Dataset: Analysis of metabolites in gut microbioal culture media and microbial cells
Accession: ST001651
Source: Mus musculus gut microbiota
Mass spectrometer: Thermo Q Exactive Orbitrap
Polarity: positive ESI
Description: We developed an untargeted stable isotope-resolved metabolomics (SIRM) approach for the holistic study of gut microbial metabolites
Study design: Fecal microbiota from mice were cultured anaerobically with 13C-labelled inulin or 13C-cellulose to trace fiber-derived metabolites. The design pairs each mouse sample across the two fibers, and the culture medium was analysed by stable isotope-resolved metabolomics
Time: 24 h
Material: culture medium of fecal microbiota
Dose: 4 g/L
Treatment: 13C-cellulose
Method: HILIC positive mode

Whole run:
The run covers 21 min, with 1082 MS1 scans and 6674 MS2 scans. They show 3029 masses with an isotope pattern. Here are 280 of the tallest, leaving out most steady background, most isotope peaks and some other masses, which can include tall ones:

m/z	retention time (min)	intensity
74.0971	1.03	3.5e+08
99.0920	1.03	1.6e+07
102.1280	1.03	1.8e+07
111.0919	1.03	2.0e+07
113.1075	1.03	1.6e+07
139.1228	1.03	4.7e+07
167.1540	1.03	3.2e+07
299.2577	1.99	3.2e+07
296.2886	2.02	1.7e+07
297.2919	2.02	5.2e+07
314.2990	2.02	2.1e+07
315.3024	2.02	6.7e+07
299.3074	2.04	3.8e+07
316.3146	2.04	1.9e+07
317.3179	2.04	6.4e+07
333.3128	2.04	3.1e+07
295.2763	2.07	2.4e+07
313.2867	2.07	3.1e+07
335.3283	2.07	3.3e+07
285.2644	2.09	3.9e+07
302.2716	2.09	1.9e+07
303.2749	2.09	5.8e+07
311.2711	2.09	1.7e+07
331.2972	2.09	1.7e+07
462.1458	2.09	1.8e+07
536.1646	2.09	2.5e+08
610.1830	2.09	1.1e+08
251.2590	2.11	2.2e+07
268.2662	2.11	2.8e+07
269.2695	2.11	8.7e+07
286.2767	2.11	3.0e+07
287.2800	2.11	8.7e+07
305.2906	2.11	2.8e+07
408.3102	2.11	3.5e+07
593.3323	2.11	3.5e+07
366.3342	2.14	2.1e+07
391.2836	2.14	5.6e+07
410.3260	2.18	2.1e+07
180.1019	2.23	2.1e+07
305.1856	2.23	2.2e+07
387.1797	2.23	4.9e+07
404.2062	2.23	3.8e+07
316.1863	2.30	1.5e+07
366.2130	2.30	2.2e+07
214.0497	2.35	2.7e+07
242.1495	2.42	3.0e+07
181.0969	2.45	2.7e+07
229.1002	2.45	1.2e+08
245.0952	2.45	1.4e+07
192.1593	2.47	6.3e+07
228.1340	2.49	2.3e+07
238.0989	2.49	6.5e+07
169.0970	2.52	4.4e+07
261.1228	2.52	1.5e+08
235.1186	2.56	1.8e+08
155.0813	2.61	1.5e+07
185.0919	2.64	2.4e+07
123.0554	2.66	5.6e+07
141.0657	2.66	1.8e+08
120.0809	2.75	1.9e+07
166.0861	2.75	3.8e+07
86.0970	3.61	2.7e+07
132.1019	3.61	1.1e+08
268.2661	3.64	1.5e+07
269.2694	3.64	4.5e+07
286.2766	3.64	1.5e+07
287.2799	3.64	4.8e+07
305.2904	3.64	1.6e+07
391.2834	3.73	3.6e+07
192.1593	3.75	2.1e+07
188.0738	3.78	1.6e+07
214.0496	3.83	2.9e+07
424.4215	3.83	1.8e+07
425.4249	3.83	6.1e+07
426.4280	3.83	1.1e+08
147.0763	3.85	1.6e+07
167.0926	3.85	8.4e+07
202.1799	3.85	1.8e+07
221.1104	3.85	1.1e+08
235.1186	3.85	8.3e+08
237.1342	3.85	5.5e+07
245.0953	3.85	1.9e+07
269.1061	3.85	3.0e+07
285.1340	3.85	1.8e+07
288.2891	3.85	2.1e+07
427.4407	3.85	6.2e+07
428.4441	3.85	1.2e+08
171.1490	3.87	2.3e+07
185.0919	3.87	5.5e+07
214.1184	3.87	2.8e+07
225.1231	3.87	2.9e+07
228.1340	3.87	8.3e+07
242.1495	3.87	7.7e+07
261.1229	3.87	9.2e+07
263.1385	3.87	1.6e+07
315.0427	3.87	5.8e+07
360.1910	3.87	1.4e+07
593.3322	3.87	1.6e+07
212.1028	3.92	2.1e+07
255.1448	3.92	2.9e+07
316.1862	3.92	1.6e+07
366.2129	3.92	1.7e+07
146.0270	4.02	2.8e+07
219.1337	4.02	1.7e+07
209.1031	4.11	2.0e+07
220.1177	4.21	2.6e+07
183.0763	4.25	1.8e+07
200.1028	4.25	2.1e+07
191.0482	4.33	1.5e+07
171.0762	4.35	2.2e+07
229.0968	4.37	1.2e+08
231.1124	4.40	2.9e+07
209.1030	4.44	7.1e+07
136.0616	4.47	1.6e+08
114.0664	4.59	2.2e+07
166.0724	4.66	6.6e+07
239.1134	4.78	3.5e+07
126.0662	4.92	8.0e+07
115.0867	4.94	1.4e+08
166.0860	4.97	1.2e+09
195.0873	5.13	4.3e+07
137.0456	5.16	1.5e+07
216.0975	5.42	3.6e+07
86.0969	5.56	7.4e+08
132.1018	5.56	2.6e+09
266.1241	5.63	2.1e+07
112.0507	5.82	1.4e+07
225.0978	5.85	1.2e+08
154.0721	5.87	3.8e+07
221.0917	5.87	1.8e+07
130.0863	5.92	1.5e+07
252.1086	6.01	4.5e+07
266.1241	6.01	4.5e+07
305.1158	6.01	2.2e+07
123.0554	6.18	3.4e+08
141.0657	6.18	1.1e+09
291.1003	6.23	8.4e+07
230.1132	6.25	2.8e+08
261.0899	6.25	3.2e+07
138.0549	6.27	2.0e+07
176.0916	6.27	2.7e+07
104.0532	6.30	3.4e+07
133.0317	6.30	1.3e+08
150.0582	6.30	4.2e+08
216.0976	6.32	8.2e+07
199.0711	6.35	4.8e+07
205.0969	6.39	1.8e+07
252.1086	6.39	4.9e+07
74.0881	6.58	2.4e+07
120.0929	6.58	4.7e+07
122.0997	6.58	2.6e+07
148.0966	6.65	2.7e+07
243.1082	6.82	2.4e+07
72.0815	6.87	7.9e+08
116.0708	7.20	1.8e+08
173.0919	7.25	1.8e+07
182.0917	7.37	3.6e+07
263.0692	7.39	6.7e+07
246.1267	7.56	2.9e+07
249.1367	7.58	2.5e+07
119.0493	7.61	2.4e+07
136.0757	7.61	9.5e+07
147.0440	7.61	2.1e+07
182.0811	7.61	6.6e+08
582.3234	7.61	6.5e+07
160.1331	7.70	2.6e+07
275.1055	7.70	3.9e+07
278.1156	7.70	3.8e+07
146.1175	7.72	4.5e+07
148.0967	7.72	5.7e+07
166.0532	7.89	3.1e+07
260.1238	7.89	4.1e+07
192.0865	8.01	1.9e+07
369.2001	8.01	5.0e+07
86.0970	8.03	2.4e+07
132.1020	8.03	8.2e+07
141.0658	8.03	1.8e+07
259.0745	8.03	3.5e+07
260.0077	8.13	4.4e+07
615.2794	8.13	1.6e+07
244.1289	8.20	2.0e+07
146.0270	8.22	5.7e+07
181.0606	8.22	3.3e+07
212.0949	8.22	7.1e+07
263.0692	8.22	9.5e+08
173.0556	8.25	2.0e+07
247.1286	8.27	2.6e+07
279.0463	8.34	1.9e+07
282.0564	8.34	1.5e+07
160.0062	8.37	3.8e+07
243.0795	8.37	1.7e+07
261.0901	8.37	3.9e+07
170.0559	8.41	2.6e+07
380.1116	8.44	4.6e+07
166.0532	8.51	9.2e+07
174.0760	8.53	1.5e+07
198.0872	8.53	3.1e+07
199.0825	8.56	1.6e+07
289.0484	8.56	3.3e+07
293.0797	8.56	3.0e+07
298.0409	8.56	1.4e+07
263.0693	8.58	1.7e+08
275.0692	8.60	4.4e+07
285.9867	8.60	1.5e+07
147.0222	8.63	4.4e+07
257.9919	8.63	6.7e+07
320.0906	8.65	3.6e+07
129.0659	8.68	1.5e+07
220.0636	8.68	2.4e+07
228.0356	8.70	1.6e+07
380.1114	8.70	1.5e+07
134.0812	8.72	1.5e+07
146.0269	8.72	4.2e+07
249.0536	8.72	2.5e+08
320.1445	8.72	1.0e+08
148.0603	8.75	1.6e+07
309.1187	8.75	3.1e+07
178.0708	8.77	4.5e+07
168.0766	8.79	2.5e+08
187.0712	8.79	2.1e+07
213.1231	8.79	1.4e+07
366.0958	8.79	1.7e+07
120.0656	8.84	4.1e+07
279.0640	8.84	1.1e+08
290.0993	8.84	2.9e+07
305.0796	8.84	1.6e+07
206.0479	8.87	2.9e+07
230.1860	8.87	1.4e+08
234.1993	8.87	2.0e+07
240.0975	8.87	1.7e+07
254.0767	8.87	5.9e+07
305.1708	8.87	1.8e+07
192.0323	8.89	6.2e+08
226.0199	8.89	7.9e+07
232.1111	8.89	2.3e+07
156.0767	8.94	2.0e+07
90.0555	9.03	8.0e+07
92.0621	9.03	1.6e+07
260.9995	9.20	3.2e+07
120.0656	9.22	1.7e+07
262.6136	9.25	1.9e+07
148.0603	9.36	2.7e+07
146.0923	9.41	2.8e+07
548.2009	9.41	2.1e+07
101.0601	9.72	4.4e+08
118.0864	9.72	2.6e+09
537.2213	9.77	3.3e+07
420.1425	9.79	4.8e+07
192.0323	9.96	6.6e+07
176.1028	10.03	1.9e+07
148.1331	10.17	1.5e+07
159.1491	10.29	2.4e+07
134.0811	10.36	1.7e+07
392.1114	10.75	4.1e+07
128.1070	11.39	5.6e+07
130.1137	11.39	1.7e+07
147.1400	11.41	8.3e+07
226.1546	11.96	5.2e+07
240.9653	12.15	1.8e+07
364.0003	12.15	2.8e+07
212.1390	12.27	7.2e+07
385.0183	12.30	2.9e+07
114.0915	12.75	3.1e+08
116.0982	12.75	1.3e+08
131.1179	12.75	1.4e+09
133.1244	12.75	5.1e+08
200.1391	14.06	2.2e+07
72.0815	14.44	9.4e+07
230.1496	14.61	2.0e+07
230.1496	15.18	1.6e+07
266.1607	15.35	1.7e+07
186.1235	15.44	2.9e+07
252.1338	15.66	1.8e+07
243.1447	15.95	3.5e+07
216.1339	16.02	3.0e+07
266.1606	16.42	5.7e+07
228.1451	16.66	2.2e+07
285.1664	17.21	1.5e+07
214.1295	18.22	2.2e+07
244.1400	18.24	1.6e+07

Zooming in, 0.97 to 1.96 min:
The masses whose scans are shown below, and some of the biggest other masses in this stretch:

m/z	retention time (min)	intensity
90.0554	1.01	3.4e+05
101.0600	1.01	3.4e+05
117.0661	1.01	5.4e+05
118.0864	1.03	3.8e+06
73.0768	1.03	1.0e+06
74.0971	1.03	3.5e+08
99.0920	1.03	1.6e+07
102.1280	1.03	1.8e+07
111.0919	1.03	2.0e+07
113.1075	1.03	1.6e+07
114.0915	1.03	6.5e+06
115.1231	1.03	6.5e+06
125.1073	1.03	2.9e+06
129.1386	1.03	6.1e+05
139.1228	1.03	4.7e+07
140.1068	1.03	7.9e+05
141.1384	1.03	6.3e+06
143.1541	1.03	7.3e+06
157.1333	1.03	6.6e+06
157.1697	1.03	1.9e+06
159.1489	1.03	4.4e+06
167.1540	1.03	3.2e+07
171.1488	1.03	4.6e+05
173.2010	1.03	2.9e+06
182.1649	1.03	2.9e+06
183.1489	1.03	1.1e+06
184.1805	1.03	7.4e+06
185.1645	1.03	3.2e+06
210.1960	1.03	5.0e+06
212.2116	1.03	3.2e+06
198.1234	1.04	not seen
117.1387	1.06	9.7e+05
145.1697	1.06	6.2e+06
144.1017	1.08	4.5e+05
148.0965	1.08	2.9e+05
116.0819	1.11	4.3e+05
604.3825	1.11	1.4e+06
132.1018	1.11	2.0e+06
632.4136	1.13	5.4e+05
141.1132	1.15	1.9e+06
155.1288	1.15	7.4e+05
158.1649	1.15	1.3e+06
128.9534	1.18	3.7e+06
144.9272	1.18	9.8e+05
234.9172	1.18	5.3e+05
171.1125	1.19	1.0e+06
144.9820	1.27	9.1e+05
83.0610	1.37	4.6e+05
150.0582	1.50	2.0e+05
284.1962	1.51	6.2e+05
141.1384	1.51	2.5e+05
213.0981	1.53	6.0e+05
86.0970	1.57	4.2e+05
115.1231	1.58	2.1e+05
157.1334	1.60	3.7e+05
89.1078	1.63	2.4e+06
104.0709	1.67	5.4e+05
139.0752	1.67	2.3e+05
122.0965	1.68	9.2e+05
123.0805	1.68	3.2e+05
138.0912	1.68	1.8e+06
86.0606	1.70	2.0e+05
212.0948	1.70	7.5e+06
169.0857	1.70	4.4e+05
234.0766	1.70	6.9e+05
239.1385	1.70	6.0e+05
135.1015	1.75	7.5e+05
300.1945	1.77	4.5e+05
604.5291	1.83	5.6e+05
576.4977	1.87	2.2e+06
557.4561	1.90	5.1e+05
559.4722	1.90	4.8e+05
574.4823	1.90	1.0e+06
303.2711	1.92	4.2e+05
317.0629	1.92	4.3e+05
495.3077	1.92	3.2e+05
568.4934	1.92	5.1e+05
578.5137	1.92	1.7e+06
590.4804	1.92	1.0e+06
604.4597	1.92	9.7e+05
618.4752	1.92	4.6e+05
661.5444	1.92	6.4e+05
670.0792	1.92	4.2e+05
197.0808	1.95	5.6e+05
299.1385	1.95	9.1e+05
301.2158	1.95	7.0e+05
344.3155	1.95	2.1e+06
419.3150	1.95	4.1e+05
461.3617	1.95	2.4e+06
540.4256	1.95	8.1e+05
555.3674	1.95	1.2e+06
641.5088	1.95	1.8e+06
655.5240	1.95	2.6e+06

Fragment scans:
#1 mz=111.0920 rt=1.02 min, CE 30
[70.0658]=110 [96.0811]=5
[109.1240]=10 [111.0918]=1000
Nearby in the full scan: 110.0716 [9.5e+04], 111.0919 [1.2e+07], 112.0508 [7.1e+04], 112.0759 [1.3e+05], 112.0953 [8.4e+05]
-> The ion is C6H11N2+.
Assigned peaks:
- 70.0658 = C4H8N+ (loss of C2H3N)
- 111.0918 = C6H11N2+ precursor

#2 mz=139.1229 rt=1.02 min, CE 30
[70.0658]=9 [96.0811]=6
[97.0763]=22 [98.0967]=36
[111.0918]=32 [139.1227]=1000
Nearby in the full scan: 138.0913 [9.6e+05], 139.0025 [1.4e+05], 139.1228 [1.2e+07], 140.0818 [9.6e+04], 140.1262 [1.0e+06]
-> The ion is C8H15N2+.
Assigned peaks:
- 70.0658 = C4H8N+ (loss of C4H7N)
- 96.0811 = C6H10N+ (loss of C2H5N)
- 97.0763 = C5H9N2+ (loss of C3H6)
- 98.0967 = C6H12N+ (loss of C2H3N)
- 111.0918 = C6H11N2+ (loss of C2H4)
- 139.1227 = C8H15N2+ precursor

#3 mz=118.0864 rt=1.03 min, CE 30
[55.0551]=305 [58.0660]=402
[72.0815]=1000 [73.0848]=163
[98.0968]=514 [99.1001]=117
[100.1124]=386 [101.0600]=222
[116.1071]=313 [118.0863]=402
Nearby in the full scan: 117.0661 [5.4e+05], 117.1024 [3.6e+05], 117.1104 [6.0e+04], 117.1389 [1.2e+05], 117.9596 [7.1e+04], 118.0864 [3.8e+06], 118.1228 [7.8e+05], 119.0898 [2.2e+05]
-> The ion is C5H12NO2+.
Assigned peaks:
- 55.0551 = C4H7+ (loss of CH5NO2)
- 58.0660 = C3H8N+ (loss of C2H4O2)
- 72.0815 = C4H10N+ (loss of CH2O2)
- 101.0600 = C5H9O2+ (loss of NH3)
- 118.0863 = C5H12NO2+ precursor

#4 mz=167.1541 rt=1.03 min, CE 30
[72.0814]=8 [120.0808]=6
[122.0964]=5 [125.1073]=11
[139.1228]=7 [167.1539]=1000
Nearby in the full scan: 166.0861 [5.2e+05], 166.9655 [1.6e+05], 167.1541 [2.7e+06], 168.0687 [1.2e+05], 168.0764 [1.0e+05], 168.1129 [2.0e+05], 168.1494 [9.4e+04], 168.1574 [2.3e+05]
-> The ion is C10H19N2+.
Assigned peaks:
- 72.0814 = C4H10N+ (loss of C6H9N)
- 122.0964 = C8H12N+ (loss of C2H7N)
- 125.1073 = C7H13N2+ (loss of C3H6)
- 139.1228 = C8H15N2+ (loss of C2H4)
- 167.1539 = C10H19N2+ precursor

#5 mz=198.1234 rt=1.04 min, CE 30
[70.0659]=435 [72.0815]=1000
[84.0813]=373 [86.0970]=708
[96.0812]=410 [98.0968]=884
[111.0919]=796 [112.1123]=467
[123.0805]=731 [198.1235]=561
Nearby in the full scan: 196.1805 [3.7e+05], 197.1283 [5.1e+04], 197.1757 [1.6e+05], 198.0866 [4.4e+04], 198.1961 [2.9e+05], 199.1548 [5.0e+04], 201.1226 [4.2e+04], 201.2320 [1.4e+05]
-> The ion is C9H16N3O2+.
Assigned peaks:
- 70.0659 = C4H8N+
- 72.0815 = C4H10N+
- 84.0813 = C5H10N+
- 86.0970 = C5H12N+
- 96.0812 = C6H10N+
- 98.0968 = C6H12N+
- 111.0919 = C6H11N2+ (loss of C3H5NO2)
- 112.1123 = C7H14N+ (loss of C2H2N2O2)
- 123.0805 = C8H11O+ (loss of CH5N3O)
- 198.1235 = C9H16N3O2+ precursor

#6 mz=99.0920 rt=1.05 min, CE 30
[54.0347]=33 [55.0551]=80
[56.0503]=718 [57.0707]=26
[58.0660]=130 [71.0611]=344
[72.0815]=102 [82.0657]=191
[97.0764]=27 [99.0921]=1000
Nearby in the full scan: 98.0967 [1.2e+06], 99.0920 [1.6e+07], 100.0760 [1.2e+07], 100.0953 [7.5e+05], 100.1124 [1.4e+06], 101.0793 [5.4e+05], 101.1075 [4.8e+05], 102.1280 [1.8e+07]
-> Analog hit: 5-aminopentanoate | NCCCCC(=O)O | [M+H-H2O]+ | delta -0.9840 | +HN -O. That gives C5H11N2+. Likely change: O replaced by NH (such as acid to amide). Treat the relationship as a lead only.
Assigned peaks:
- 55.0551 = C4H7+ (loss of CH4N2)
- 56.0503 = C3H6N+ (loss of C2H5N)
- 57.0707 = C4H9+ (loss of CH2N2)
- 58.0660 = C3H8N+ (loss of C2H3N)
- 71.0611 = C3H7N2+ (loss of C2H4)
- 72.0815 = C4H10N+ (loss of HCN)
- 82.0657 = C5H8N+ (loss of NH3)
- 99.0921 = C5H11N2+ precursor

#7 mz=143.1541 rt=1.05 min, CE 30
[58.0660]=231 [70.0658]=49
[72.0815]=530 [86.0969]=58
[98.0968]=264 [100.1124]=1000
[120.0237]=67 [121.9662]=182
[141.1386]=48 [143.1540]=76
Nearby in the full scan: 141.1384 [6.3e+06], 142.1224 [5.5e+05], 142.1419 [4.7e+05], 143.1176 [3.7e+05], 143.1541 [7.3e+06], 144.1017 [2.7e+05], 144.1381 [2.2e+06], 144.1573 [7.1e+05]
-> The ion is C8H19N2+.
Assigned peaks:
- 58.0660 = C3H8N+ (loss of C5H11N)
- 70.0658 = C4H8N+ (loss of C4H11N)
- 72.0815 = C4H10N+ (loss of C4H9N)
- 86.0969 = C5H12N+ (loss of C3H7N)
- 98.0968 = C6H12N+ (loss of C2H7N)
- 100.1124 = C6H14N+ (loss of C2H5N)
- 143.1540 = C8H19N2+ precursor

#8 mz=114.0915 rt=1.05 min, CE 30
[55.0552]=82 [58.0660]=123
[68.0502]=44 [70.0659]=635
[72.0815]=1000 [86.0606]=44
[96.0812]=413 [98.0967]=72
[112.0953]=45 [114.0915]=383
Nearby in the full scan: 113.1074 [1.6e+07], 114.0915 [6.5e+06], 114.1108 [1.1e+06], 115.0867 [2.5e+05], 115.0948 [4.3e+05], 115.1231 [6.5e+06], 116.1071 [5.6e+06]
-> The ion is C6H12NO+.
Assigned peaks:
- 55.0552 = C4H7+ (loss of C2H5NO)
- 58.0660 = C3H8N+ (loss of C3H4O)
- 68.0502 = C4H6N+ (loss of C2H6O)
- 70.0659 = C4H8N+ (loss of C2H4O)
- 72.0815 = C4H10N+ (loss of C2H2O)
- 86.0606 = C4H8NO+ (loss of C2H4)
- 96.0812 = C6H10N+ (loss of H2O)
- 114.0915 = C6H12NO+ precursor

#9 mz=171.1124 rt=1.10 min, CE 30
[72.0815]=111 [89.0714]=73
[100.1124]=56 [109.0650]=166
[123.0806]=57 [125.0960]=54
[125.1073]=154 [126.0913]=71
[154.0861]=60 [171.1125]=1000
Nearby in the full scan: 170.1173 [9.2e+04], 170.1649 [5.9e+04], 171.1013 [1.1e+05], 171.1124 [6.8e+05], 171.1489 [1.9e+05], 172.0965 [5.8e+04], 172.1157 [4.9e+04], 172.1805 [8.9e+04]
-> C8H15N2O2+; most likely C8H14N2O2 as [M+H]+. No structure assigned.
Possible structures for C8H14N2O2 [M+H]+ (probability):
- 2-methyl-5-propan-2-yl-2,5-dihydropyrazine-3,6-diol, CC1N=C(O)C(C(C)C)N=C1O (0.16)
- 1,5-diazecane-2,6-dione, O=C1CCCCNC(=O)CCN1 (0.03)
- something else (0.81)
Assigned peaks:
- 72.0815 = C4H10N+ (loss of C4H5NO2)
- 89.0714 = C3H9N2O+ (loss of C5H6O)
- 100.1124 = C6H14N+ (loss of C2HNO2)
- 109.0650 = C7H9O+ (loss of CH6N2O)
- 125.1073 = C7H13N2+ (loss of CH2O2)
- 126.0913 = C7H12NO+ (loss of CH3NO)
- 154.0861 = C8H12NO2+ (loss of NH3)
- 171.1125 = C8H15N2O2+ precursor

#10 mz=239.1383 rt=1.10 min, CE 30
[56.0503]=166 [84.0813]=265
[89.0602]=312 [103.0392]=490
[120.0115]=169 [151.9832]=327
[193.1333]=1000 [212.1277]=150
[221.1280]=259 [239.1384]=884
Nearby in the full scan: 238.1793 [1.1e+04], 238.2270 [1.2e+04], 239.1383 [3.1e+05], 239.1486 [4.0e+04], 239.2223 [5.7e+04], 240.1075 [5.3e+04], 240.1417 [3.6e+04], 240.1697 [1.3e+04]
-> The ion is C12H19N2O3+.
Assigned peaks:
- 56.0503 = C3H6N+
- 84.0813 = C5H10N+
- 103.0392 = C4H7O3+
- 193.1333 = C11H17N2O+ (loss of CH2O2)
- 212.1277 = C11H18NO3+ (loss of HCN)
- 221.1280 = C12H17N2O2+ (loss of H2O)
- 239.1384 = C12H19N2O3+ precursor

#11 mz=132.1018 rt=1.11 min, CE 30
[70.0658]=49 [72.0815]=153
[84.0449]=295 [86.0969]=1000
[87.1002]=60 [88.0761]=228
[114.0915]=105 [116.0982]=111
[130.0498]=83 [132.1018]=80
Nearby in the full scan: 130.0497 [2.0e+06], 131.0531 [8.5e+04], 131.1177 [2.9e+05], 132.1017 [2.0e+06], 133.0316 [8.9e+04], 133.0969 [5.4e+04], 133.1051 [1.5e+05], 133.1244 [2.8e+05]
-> C6H14NO2+; most likely C6H13NO2 as [M+H]+. No structure assigned. Likely class: Carboxylic acids and derivatives.
Possible structures for C6H13NO2 [M+H]+ (probability):
- Leucine, CC(C)CC(N)C(=O)O (0.29)
- Isoleucine, CCC(C)C(N)C(=O)O (0.10)
- something else (0.61)
Assigned peaks:
- 70.0658 = C4H8N+ (loss of C2H6O2)
- 72.0815 = C4H10N+ (loss of C2H4O2)
- 84.0449 = C4H6NO+
- 86.0969 = C5H12N+ (loss of CH2O2)
- 88.0761 = C4H10NO+ (loss of C2H4O)
- 114.0915 = C6H12NO+ (loss of H2O)
- 132.1018 = C6H14NO2+ precursor

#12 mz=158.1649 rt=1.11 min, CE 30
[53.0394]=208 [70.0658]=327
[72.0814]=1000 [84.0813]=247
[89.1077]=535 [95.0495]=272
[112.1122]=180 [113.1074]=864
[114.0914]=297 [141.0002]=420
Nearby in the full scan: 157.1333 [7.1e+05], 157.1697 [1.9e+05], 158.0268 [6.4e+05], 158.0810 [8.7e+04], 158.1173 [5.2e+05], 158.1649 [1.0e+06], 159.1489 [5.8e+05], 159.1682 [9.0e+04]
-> The ion is C8H20N3+.
Assigned peaks:
- 53.0394 = C4H5+
- 70.0658 = C4H8N+ (loss of C4H12N2)
- 72.0814 = C4H10N+ (loss of C4H10N2)
- 84.0813 = C5H10N+ (loss of C3H10N2)
- 89.1077 = C4H13N2+ (loss of C4H7N)
- 112.1122 = C7H14N+ (loss of CH6N2)
- 113.1074 = C6H13N2+ (loss of C2H7N)

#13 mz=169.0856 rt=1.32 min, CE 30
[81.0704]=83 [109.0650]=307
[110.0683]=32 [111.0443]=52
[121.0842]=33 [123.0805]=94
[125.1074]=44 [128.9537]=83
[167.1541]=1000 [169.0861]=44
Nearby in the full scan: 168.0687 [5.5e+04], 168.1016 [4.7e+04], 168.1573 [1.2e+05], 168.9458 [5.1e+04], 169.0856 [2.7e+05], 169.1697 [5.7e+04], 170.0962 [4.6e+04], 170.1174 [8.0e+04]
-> C9H13O3+; most likely C9H12O3 as [M+H]+. No structure assigned. Much of the strong signal is not assigned to this ion.

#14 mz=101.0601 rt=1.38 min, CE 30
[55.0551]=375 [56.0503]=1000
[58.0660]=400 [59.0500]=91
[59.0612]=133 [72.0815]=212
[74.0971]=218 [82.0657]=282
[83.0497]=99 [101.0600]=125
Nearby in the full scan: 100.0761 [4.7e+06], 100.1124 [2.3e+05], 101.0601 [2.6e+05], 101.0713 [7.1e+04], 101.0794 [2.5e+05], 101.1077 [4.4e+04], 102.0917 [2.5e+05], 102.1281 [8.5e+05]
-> C5H9O2+; most likely C5H8O2 as [M+H]+. No structure assigned. The spectrum may be mixed.

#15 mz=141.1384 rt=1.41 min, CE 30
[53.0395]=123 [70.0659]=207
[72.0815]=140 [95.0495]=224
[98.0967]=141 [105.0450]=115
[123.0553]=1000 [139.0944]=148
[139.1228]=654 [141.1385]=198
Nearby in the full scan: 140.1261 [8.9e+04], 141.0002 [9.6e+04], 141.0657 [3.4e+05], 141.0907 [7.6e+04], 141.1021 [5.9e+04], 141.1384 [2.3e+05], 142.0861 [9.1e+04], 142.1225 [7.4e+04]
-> C8H17N2+; most likely C8H16N2 as [M+H]+. No structure assigned. The spectrum may be mixed.

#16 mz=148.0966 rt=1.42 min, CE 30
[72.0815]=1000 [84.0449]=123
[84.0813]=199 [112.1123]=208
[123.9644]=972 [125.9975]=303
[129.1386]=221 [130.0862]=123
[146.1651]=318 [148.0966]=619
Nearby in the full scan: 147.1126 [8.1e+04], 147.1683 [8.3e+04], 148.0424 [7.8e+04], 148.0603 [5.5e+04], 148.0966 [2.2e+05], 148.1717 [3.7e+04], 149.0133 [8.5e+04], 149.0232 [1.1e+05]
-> The ion is C6H14NO3+. Much of the strong signal is not assigned to this ion. The spectrum may be mixed.

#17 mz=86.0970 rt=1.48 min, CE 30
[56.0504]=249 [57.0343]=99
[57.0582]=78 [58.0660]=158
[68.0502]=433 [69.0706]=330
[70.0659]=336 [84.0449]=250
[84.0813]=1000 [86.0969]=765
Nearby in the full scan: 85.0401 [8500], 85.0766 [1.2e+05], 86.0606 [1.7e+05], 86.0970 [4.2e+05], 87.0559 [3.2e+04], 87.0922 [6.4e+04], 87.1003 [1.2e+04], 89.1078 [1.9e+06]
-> C5H12N+; most likely C5H11N as [M+H]+. No structure assigned.

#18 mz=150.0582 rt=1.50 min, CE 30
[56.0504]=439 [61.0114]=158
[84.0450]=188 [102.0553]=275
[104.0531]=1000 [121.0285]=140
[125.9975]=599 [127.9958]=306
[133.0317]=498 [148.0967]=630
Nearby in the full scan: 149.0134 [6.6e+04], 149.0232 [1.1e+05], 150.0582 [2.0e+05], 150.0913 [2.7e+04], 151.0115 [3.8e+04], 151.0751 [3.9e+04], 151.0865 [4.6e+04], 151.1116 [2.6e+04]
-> Tentatively Methionine, CSCCC(N)C(=O)O (C5H11NO2S, [M+H]+). Likely class: Carboxylic acids and derivatives.
Possible structures for C5H11NO2S [M+H]+ (probability):
- Methionine, CSCCC(N)C(=O)O (0.61)
- something else (0.39)
Assigned peaks:
- 56.0504 = C3H6N+ (loss of C2H6O2S)
- 61.0114 = C2H5S+ (loss of C3H7NO2)
- 84.0450 = C4H6NO+
- 102.0553 = C4H8NO2+ (loss of CH4S)
- 104.0531 = C4H10NS+ (loss of CH2O2)
- 133.0317 = C5H9O2S+ (loss of NH3)

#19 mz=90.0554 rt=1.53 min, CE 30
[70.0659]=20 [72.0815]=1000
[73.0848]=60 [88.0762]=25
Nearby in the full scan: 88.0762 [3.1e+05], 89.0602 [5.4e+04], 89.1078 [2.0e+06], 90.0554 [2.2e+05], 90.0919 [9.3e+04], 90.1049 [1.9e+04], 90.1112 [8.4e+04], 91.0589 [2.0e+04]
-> The ion is C3H8NO2+. Much of the strong signal is not assigned to this ion.

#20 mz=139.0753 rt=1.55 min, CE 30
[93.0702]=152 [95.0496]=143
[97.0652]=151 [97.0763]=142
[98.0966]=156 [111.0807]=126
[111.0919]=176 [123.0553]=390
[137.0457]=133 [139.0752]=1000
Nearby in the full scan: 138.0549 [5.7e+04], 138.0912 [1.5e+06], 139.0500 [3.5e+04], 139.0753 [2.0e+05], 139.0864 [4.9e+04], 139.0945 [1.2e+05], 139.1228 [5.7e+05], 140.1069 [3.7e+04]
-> C8H11O2+; most likely C8H10O2 as [M+H]+. No structure assigned. The spectrum may be mixed.

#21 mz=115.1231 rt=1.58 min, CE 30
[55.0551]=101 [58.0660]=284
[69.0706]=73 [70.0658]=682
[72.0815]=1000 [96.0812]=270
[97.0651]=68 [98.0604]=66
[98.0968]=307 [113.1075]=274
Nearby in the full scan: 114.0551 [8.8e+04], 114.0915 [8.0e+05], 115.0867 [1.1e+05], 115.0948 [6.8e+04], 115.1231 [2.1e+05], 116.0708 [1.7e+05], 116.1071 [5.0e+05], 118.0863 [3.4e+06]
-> C6H15N2+; most likely C6H14N2 as [M+H]+. No structure assigned. The spectrum may be mixed.
Assigned peaks:
- 55.0551 = C4H7+ (loss of C2H8N2)
- 58.0660 = C3H8N+ (loss of C3H7N)
- 69.0706 = C5H9+ (loss of CH6N2)
- 70.0658 = C4H8N+ (loss of C2H7N)
- 72.0815 = C4H10N+ (loss of C2H5N)
- 98.0968 = C6H12N+ (loss of NH3)

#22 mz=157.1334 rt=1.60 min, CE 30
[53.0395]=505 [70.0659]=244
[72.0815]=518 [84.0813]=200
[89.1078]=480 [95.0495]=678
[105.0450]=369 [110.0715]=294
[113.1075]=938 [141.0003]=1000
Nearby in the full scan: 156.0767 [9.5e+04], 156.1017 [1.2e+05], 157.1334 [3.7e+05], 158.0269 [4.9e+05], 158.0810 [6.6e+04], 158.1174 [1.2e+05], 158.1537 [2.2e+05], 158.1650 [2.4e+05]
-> C8H17N2O+; most likely C8H16N2O as [M+H]+. No structure assigned.
Assigned peaks:
- 53.0395 = C4H5+
- 70.0659 = C4H8N+ (loss of C4H9NO)
- 72.0815 = C4H10N+ (loss of C4H7NO)
- 84.0813 = C5H10N+ (loss of C3H7NO)
- 89.1078 = C4H13N2+ (loss of C4H4O)
- 113.1075 = C6H13N2+ (loss of C2H4O)

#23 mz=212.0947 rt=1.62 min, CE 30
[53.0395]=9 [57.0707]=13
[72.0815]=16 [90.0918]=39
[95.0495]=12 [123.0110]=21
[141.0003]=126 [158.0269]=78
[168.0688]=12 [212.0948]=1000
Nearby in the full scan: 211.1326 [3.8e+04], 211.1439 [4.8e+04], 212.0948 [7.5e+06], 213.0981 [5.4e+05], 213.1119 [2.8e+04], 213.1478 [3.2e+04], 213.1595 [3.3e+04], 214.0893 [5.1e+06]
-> Tentative composition C7H18NO4S+.

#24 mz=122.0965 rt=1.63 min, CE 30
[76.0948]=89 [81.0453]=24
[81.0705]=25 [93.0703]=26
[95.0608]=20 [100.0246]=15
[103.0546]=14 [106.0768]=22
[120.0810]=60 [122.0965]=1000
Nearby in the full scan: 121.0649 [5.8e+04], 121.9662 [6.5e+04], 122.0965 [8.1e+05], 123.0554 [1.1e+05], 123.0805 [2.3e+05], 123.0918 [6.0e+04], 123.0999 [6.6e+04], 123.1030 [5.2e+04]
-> Tentative composition C8H12N+. This ion alone may not settle the call.

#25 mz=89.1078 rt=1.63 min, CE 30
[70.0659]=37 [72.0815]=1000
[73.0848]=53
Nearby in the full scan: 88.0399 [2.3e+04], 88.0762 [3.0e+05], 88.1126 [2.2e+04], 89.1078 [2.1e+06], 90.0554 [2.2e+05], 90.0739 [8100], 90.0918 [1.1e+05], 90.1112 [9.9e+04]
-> C4H13N2+; most likely C4H12N2 as [M+H]+. No structure assigned.
Possible structures for C4H12N2 [M+H]+ (probability):
- Putrescine, NCCCCN (0.11)
- 1,1-Dimethylethylenediamine, CN(C)CCN (0.05)
- N-Ethylethylenediamine, CCNCCN (0.03)
- something else (0.81)
Assigned peaks:
- 72.0815 = C4H10N+ (loss of NH3)

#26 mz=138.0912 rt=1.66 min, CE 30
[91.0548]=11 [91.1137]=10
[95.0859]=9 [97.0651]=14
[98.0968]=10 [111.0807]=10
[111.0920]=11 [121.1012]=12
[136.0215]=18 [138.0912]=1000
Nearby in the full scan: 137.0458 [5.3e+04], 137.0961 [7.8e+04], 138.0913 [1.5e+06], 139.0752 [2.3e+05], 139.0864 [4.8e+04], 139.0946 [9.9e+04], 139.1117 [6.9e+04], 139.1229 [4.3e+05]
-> The ion is C8H12NO+.

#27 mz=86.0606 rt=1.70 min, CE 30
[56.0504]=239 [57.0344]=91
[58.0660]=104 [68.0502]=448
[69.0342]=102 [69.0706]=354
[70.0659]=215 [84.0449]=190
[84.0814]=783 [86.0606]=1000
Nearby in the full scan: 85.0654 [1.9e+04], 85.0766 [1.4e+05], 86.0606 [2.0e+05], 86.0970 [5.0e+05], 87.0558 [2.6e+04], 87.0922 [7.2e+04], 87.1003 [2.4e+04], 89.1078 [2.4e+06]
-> Mass differences fit H2O to 68.0502, CH2O to 56.0504. Small ions: 84.0449 C4H6NO+, 70.0659 C4H8N+, 69.0342 C4H5O+, 68.0502 C4H6N+, 58.0660 C3H8N+, 57.0344 C3H5O+, 56.0504 C3H6N+. No confident formula. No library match. The spectrum may be mixed.

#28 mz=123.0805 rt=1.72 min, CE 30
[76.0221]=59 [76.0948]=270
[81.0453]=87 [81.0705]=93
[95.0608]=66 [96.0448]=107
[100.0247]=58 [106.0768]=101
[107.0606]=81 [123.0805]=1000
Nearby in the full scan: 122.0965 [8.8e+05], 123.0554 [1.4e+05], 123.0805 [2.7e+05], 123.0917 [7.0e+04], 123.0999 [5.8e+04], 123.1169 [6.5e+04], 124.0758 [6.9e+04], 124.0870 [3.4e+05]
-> Tentative composition C8H11O+. May be an in-source fragment. The spectrum may be mixed.

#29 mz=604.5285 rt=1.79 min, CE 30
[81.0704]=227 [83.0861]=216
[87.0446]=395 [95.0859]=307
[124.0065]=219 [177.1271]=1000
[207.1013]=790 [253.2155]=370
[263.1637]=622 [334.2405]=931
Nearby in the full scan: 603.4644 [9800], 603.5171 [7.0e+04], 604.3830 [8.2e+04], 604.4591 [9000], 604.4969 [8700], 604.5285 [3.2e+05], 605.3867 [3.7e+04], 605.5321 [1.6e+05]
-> Small ions: 95.0859 C7H11+, 87.0446 C4H7O2+, 83.0861 C6H11+, 81.0704 C6H9+. No confident formula. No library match.

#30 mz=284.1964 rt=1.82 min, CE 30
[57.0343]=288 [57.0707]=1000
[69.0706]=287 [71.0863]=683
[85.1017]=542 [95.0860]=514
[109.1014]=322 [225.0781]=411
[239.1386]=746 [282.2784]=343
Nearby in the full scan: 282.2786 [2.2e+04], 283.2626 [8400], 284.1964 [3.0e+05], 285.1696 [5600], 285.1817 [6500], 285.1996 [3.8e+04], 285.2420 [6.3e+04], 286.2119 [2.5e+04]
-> Tentative composition C14H26N3O3+. This scan alone may not settle the call.
Assigned peaks:
- 57.0343 = C3H5O+
- 57.0707 = C4H9+
- 69.0706 = C5H9+
- 71.0863 = C5H11+
- 85.1017 = C6H13+
- 95.0860 = C7H11+
- 109.1014 = C8H13+
- 239.1386 = C12H19N2O3+ (loss of C2H7N)

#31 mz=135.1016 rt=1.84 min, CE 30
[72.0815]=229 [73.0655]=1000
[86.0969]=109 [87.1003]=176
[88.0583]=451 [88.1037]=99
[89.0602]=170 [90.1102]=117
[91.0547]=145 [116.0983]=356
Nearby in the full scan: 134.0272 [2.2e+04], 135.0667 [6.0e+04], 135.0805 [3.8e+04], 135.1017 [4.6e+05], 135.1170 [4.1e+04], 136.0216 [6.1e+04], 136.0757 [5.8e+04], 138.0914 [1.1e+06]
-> Small ions: 86.0969 C5H12N+, 73.0655 C4H9O+, 72.0815 C4H10N+. No confident formula. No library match.

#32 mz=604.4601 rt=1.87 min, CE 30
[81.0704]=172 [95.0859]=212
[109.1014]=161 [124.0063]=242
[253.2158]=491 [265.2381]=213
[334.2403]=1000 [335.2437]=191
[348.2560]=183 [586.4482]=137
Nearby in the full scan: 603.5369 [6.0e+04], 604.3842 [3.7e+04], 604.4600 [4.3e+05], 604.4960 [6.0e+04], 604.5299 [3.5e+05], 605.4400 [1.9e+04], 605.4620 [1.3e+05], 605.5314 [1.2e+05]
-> C33H66NO6S+; most likely C33H65NO6S as [M+H]+. No structure assigned. Likely class: Fatty Acyls. The spectrum may be mixed.
Assigned peaks:
- 81.0704 = C6H9+
- 95.0859 = C7H11+
- 109.1014 = C8H13+
- 124.0063 = C2H6NO3S+
- 253.2158 = C16H29O2+
- 334.2403 = C17H36NO3S+
- 348.2560 = C18H38NO3S+
- 586.4482 = C33H64NO5S+ (loss of H2O)

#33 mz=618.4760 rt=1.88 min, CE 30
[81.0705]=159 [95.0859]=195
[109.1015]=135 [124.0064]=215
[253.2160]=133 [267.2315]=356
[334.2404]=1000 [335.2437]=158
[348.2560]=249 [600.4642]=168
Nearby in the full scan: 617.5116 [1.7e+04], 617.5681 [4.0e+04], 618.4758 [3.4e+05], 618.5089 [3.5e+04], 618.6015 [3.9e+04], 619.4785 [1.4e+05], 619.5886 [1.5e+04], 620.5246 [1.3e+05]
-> C34H68NO6S+; most likely C34H67NO6S as [M+H]+. No structure assigned.
Possible structures for C34H67NO6S [M+H]+ (probability):
- CC(C)CCCCCCCCCCCC(=O)CC(=O)NC(CS(=O)(=O)O)C(O)CCCCCCCCCCCC(C)C (in silico) (0.10)
- something else (0.90)
Assigned peaks:
- 81.0705 = C6H9+
- 95.0859 = C7H11+
- 109.1015 = C8H13+
- 124.0064 = C2H6NO3S+
- 253.2160 = C16H29O2+
- 267.2315 = C17H31O2+
- 334.2404 = C17H36NO3S+
- 348.2560 = C18H38NO3S+
- 600.4642 = C34H66NO5S+ (loss of H2O)

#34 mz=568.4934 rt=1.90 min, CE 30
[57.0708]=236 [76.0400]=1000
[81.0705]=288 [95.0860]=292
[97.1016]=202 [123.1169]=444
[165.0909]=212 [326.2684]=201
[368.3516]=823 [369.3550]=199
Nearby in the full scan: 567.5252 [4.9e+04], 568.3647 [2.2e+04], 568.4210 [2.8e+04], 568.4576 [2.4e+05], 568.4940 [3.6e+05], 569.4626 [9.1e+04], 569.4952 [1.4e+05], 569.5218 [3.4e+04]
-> C34H66NO5+; most likely C34H65NO5 as [M+H]+. No structure assigned. Likely class: Carboxylic acids and derivatives.
Possible structures for C34H65NO5 [M+H]+ (probability):
- CC(C)CCCCCCCCCCCC(=O)OC(CCCCCCCCCCCC(C)C)CC(=O)NCC(=O)O (0.11)
- something else (0.89)
Assigned peaks:
- 57.0708 = C4H9+
- 76.0400 = C2H6NO2+
- 81.0705 = C6H9+
- 95.0860 = C7H11+
- 97.1016 = C7H13+
- 123.1169 = C9H15+
- 165.0909 = C10H13O2+
- 326.2684 = C19H36NO3+
- 368.3516 = C23H46NO2+

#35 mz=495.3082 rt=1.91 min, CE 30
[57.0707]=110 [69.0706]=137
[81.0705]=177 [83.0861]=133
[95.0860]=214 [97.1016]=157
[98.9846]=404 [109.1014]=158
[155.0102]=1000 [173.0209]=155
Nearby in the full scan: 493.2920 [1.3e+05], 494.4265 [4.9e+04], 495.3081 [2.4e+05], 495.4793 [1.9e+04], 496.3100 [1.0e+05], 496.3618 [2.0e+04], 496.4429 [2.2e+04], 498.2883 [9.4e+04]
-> C24H48O8P+; most likely C24H47O8P as [M+H]+. No structure assigned. Likely class: Glycerophospholipids.
Assigned peaks:
- 57.0707 = C4H9+
- 69.0706 = C5H9+
- 81.0705 = C6H9+
- 83.0861 = C6H11+
- 95.0860 = C7H11+
- 97.1016 = C7H13+
- 98.9846 = H4O4P+
- 109.1014 = C8H13+
- 155.0102 = C3H8O5P+
- 173.0209 = C3H10O6P+

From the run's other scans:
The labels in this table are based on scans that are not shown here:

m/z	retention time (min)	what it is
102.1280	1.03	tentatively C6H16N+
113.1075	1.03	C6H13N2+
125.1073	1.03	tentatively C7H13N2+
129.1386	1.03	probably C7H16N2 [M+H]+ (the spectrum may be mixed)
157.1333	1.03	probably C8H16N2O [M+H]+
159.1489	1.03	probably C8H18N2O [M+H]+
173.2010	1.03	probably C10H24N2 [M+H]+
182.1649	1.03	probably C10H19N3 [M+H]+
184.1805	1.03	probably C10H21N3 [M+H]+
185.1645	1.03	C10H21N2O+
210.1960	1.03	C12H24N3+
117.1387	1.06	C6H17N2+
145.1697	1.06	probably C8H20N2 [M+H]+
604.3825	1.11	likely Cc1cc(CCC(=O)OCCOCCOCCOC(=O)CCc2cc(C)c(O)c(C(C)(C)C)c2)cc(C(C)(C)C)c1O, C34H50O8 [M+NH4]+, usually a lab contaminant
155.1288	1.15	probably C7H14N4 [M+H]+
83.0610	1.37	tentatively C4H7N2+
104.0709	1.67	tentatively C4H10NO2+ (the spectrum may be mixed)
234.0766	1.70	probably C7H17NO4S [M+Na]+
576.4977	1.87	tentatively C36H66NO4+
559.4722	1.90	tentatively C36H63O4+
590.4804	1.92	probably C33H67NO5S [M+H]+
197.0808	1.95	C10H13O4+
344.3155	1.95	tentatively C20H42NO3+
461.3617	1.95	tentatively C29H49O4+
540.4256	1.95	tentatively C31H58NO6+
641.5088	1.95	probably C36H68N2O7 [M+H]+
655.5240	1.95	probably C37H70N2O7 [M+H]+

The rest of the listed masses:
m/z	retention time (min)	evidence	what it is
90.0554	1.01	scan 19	probably C3H8NO2+ (the spectrum may be mixed)
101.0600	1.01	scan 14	probably C5H8O2 [M+H]+ (the spectrum may be mixed)
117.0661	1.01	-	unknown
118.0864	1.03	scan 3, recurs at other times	C5H12NO2+ (perhaps background, or a peak's tail)
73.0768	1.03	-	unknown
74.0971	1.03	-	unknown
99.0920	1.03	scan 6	C5H11N2+
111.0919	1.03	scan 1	C6H11N2+
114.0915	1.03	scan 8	C6H12NO+
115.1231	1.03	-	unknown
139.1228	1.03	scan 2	C8H15N2+
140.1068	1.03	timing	probably [M+H-NH3]+ of the molecule that gives 157.1333 (C8H16N2O)
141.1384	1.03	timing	probably [M+H-H2O]+ of the molecule that gives 159.1489 (C8H18N2O)
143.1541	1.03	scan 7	C8H19N2+
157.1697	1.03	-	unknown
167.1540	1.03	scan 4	C10H19N2+
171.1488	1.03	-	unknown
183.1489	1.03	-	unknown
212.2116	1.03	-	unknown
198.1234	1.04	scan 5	C9H16N3O2+ (not in the survey scan, so doubtful)
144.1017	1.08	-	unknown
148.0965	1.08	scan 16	probably C6H14NO3+ (the spectrum may be mixed)
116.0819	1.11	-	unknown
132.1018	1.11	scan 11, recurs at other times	probably C6H13NO2 [M+H]+ (perhaps background, or a peak's tail)
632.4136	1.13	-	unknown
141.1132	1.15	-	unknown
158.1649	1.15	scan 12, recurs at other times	C8H20N3+ (perhaps background, or a peak's tail)
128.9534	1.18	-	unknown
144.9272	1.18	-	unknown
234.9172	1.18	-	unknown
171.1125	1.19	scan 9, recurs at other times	probably C8H14N2O2 [M+H]+ (perhaps background, or a peak's tail)
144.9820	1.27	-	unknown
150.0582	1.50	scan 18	tentatively Methionine, C5H11NO2S [M+H]+
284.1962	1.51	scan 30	tentatively C14H26N3O3+
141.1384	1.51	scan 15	probably C8H16N2 [M+H]+ (the spectrum may be mixed)
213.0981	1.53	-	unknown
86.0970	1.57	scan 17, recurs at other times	probably C5H11N [M+H]+ (perhaps background, or a peak's tail)
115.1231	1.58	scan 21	probably C6H14N2 [M+H]+ (the spectrum may be mixed)
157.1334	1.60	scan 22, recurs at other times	probably C8H16N2O [M+H]+ (perhaps background, or a peak's tail)
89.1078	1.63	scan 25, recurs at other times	probably C4H12N2 [M+H]+ (perhaps background, or a peak's tail)
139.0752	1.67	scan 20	probably C8H10O2 [M+H]+ (the spectrum may be mixed)
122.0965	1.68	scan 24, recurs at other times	tentatively C8H12N+ (perhaps background, or a peak's tail)
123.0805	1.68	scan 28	tentatively C8H11O+ (the spectrum may be mixed)
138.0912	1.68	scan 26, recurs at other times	probably C8H12NO+ (perhaps background, or a peak's tail)
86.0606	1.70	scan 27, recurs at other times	unknown (perhaps background, or a peak's tail)
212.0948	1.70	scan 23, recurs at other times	tentatively C7H18NO4S+ (perhaps background, or a peak's tail)
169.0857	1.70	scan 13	probably C9H12O3 [M+H]+ (the spectrum may be mixed)
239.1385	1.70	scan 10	C12H19N2O3+
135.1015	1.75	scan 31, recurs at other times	unknown (perhaps background, or a peak's tail)
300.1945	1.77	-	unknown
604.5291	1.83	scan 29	unknown
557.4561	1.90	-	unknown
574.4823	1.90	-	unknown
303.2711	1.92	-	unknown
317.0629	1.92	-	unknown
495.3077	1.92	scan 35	probably C24H47O8P [M+H]+
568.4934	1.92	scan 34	probably C34H65NO5 [M+H]+
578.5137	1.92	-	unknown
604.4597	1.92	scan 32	probably C33H65NO6S [M+H]+ (the spectrum may be mixed)
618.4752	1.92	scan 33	probably C34H67NO6S [M+H]+
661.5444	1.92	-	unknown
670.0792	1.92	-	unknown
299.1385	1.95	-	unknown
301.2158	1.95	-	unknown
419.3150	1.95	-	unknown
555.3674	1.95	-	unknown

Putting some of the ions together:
- At 1.03 min, 2 masses probably come from one molecule, C8H16N2O: 157.1333 [M+H]+ and 140.1068 [M+H-NH3]+.
- At 1.03 min, 2 masses probably come from one molecule, C8H18N2O: 159.1489 [M+H]+ and 141.1384 [M+H-H2O]+.